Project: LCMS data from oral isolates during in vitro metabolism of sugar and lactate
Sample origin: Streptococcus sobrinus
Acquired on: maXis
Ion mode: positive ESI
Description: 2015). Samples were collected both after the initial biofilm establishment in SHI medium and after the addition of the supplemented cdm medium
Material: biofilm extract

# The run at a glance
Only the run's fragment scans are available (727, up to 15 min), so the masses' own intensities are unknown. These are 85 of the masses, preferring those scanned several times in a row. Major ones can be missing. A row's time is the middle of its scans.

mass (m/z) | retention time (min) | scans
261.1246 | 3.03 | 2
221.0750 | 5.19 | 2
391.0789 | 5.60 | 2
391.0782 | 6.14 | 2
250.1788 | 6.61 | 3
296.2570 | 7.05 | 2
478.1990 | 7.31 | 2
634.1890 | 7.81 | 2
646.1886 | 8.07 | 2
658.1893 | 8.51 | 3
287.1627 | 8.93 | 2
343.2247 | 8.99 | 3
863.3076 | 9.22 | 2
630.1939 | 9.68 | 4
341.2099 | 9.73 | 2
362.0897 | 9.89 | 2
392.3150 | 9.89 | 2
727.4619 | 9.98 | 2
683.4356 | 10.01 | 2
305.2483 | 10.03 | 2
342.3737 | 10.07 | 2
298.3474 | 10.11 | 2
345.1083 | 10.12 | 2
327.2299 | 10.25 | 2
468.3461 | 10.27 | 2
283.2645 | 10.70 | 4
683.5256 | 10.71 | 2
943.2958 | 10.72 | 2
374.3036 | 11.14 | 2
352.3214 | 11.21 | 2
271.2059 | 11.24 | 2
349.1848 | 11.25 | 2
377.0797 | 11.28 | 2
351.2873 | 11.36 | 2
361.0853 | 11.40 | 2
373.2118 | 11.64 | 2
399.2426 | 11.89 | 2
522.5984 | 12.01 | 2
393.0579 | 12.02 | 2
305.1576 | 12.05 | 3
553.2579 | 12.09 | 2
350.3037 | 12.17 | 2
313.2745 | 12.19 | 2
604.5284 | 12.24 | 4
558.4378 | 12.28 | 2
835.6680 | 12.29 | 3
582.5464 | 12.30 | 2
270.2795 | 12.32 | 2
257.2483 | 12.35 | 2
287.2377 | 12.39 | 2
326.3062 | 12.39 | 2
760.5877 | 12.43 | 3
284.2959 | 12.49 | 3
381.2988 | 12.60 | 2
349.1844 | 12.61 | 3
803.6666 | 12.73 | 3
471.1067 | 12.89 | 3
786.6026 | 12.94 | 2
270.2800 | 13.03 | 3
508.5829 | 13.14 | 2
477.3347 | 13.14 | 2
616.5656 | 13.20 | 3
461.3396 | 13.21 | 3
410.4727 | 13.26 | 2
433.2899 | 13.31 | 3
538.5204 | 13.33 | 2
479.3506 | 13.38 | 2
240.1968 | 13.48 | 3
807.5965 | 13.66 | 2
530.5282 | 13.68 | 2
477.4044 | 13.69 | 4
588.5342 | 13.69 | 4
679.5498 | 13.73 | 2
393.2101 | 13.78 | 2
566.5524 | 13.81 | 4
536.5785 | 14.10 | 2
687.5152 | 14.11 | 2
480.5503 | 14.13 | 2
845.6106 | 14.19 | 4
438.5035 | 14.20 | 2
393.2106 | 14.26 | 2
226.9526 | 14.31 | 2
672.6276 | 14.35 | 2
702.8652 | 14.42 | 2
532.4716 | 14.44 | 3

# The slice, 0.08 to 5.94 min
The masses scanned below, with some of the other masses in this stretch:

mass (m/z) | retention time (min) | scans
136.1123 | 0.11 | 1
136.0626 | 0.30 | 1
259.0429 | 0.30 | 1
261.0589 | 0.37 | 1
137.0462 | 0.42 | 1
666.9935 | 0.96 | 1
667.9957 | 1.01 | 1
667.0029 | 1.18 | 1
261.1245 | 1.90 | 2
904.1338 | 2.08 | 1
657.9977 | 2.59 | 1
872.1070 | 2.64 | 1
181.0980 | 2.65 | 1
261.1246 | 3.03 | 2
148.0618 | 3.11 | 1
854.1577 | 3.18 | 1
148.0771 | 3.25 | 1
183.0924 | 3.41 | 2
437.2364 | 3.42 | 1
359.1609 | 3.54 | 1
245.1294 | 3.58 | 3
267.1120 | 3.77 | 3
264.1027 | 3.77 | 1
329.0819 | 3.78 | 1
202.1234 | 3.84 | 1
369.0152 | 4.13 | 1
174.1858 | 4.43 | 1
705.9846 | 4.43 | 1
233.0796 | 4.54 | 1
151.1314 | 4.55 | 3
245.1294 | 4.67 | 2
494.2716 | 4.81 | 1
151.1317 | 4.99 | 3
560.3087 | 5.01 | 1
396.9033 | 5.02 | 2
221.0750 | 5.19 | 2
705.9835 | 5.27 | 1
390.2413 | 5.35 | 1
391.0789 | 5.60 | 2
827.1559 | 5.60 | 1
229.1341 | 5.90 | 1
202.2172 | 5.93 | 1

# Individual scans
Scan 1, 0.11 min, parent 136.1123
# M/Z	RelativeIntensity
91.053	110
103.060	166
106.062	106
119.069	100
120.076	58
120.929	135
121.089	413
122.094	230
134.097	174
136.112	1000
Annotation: The ion is C9H14N+. A better scan would help confirm this.

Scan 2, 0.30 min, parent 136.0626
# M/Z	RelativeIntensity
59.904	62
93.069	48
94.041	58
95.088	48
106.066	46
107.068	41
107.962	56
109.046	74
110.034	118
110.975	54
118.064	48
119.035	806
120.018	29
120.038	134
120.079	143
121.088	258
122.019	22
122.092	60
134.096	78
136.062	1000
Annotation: The ion is C5H6N5+. Confidence 1.00. Likely class: Imidazopyrimidines.
Annotated peaks: m/z 94.041 C4H4N3+ (CH2N2 lost); m/z 119.035 C5H3N4+ (NH3 lost); m/z 136.062 C5H6N5+ precursor

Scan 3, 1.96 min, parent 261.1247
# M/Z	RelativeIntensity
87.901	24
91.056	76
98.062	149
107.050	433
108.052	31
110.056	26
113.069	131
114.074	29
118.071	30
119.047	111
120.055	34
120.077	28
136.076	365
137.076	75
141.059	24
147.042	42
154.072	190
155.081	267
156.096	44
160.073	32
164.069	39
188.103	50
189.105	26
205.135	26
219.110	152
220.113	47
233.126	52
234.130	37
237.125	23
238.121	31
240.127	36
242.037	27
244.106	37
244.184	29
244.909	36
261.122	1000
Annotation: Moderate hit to cyclo(tyrosyl-prolyl), O=C1NC(Cc2ccc(O)cc2)C(=O)N2CCCC12; C14H16N2O3 as [M+H]+. The formula is firmer than the structure. Compound class: Organic acids and derivatives > Carboxylic acids and derivatives.
Annotated peaks: m/z 91.056 C7H7+; m/z 98.062 C5H8NO+; m/z 107.050 C7H7O+; m/z 113.069 C5H9N2O+; m/z 119.047 C8H7O+; m/z 136.076 C8H10NO+; m/z 147.042 C9H7O2+; m/z 155.081 C7H11N2O2+; m/z 164.069 C9H10NO2+ (C5H7NO lost); m/z 233.126 C13H17N2O2+ (CO lost); m/z 261.122 C14H17N2O3+ precursor

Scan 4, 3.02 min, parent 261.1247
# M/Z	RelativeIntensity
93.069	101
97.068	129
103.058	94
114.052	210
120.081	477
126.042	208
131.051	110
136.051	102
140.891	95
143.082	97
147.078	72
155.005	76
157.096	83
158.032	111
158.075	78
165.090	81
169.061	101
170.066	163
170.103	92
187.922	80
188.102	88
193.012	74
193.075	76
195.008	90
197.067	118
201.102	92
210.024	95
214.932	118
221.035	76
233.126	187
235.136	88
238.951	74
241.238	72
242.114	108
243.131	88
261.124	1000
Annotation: Best ion formula, uncertain: C14H17N2O3+.

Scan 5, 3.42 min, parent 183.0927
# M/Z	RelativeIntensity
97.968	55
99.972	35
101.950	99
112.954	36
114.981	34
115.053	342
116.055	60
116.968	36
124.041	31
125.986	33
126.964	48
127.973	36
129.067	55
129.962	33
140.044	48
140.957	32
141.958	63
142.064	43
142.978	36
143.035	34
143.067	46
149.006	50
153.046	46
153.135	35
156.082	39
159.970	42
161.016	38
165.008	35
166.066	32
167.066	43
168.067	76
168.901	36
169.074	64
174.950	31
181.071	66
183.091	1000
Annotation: Tentatively Harman, Cc1nccc2c1[nH]c1ccccc12 (C12H10N2, [M+H]+).

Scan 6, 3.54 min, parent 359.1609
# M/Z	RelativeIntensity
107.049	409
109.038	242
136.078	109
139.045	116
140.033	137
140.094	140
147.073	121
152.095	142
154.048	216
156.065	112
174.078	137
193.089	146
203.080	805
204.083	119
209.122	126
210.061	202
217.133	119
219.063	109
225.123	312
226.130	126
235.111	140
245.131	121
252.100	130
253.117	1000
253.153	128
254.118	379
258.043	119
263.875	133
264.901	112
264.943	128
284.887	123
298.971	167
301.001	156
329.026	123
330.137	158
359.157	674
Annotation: Candidate ion formulas, none certain: C19H23N2O5+, score 0.44.

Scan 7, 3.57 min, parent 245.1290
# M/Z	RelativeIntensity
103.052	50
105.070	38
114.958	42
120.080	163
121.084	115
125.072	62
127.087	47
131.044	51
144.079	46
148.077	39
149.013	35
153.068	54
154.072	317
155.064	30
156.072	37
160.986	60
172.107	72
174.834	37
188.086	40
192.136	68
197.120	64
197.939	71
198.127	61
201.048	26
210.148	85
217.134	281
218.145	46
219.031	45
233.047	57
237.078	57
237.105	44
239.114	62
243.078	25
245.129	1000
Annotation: The ion is C14H17N2O2+.

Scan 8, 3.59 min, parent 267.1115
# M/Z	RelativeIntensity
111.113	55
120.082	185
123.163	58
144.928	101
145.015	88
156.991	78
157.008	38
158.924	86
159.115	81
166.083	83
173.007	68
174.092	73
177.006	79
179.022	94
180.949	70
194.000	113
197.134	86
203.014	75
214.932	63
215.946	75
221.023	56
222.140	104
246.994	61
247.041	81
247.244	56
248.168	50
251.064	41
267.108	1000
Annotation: Best ion formula, uncertain: C14H16N2NaO2+. This ion alone may not settle the call.

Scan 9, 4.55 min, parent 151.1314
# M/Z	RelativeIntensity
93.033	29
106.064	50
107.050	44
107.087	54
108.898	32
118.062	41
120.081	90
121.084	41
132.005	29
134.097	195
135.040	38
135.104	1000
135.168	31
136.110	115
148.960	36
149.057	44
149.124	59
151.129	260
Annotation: Best ion formula, uncertain: C10H16N+. The selected precursor is its M+1 isotope peak. Confidence 0.83.

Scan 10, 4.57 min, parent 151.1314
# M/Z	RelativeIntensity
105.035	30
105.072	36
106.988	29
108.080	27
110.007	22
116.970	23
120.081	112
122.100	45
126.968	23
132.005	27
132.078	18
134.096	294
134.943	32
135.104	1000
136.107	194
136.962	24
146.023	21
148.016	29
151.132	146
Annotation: Best ion formula, uncertain: C10H16N+. The selected precursor is its M+1 isotope peak. Confidence 0.81.

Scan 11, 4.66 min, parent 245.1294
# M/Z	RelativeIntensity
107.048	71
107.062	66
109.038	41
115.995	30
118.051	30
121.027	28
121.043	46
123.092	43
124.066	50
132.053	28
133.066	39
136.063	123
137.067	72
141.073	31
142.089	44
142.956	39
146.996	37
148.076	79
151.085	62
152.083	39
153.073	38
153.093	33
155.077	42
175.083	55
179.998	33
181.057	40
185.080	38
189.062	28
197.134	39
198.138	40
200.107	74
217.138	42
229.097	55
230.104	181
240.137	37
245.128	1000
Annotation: Best ion formula, uncertain: C14H17N2O2+.

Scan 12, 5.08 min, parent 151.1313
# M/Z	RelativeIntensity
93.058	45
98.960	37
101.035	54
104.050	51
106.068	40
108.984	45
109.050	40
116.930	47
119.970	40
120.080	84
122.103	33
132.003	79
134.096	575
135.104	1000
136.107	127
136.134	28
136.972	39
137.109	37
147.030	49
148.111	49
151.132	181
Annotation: Best ion formula, uncertain: C10H16N+. The selected precursor is its M+1 isotope peak. Confidence 0.65.

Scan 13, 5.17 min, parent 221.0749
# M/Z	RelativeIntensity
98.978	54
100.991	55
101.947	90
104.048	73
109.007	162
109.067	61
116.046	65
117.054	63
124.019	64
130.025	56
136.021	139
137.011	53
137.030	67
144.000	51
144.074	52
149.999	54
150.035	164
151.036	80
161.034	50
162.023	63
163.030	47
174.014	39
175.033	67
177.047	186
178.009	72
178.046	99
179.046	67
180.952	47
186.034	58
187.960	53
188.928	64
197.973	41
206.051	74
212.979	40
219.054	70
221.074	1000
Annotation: Tentatively 2-(4-Morpholinyl)benzothiazole, c1ccc2sc(N3CCOCC3)nc2c1 (C11H12N2OS, [M+H]+).

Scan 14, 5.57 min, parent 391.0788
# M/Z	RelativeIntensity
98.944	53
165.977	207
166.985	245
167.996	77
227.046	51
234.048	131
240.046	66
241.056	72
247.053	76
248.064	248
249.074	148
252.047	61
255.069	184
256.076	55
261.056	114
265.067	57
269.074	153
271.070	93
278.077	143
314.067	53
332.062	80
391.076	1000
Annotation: No confident match or formula.

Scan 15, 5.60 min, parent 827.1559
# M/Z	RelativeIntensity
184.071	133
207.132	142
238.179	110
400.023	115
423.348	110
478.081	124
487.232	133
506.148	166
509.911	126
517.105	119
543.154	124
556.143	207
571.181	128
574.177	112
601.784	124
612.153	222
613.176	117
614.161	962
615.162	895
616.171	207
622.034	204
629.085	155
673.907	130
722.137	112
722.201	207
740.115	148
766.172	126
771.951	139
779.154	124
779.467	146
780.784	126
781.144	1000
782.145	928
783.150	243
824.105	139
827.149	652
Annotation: Losses from the precursor: CH2O2 to 781.144, CH4S to 779.154.

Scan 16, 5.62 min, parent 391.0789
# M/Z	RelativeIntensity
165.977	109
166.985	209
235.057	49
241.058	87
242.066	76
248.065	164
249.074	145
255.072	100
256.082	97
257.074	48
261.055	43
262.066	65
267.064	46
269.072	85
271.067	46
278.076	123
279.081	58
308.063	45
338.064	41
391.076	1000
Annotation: Candidate ion formulas, none certain: C18H19N2O4S2+, score 0.21.

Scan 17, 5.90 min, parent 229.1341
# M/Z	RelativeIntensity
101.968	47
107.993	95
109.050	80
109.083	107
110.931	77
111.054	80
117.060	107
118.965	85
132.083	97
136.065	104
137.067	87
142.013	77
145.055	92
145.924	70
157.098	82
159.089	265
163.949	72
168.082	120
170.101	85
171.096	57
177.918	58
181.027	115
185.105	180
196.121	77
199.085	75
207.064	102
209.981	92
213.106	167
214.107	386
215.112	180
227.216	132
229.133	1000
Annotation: Best ion formula, uncertain: C14H17N2O+.

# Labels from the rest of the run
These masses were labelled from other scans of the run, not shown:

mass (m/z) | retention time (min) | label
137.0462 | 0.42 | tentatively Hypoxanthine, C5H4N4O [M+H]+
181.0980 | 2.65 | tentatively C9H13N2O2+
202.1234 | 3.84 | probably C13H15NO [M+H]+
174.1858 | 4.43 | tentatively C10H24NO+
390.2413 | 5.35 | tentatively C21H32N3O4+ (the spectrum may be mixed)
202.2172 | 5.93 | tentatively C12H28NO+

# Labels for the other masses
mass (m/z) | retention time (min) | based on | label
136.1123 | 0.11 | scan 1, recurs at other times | probably C9H14N+ (perhaps background, or a peak's tail)
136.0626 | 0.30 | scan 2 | C5H6N5+
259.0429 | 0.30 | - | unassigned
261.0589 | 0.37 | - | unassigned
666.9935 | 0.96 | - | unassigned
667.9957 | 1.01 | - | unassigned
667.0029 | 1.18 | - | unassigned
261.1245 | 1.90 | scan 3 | tentatively cyclo(tyrosyl-prolyl) or an isomer, C14H16N2O3 [M+H]+
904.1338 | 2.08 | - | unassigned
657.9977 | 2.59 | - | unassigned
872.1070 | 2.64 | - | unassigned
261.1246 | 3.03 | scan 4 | tentatively C14H17N2O3+
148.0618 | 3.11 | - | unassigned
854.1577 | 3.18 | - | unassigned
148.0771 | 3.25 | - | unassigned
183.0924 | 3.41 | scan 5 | tentatively Harman, C12H10N2 [M+H]+
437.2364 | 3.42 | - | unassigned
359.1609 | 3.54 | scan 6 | unassigned
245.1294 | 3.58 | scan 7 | probably C14H17N2O2+
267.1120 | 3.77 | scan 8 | tentatively C14H16N2NaO2+
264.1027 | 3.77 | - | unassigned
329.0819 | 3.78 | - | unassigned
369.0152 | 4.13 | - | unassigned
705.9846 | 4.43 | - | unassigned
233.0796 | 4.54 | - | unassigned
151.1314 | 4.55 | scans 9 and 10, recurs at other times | perhaps an isotope peak of C10H16N+ (perhaps background, or a peak's tail)
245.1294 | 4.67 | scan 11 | tentatively C14H17N2O2+
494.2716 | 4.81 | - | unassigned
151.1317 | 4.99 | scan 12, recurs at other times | perhaps an isotope peak of C10H16N+ (perhaps background, or a peak's tail)
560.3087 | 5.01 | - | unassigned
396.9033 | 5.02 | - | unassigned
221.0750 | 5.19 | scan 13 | tentatively 2-(4-Morpholinyl)benzothiazole, C11H12N2OS [M+H]+, usually a lab contaminant
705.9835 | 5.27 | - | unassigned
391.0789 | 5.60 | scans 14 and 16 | unassigned
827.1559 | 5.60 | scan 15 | unassigned
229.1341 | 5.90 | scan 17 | tentatively C14H17N2O+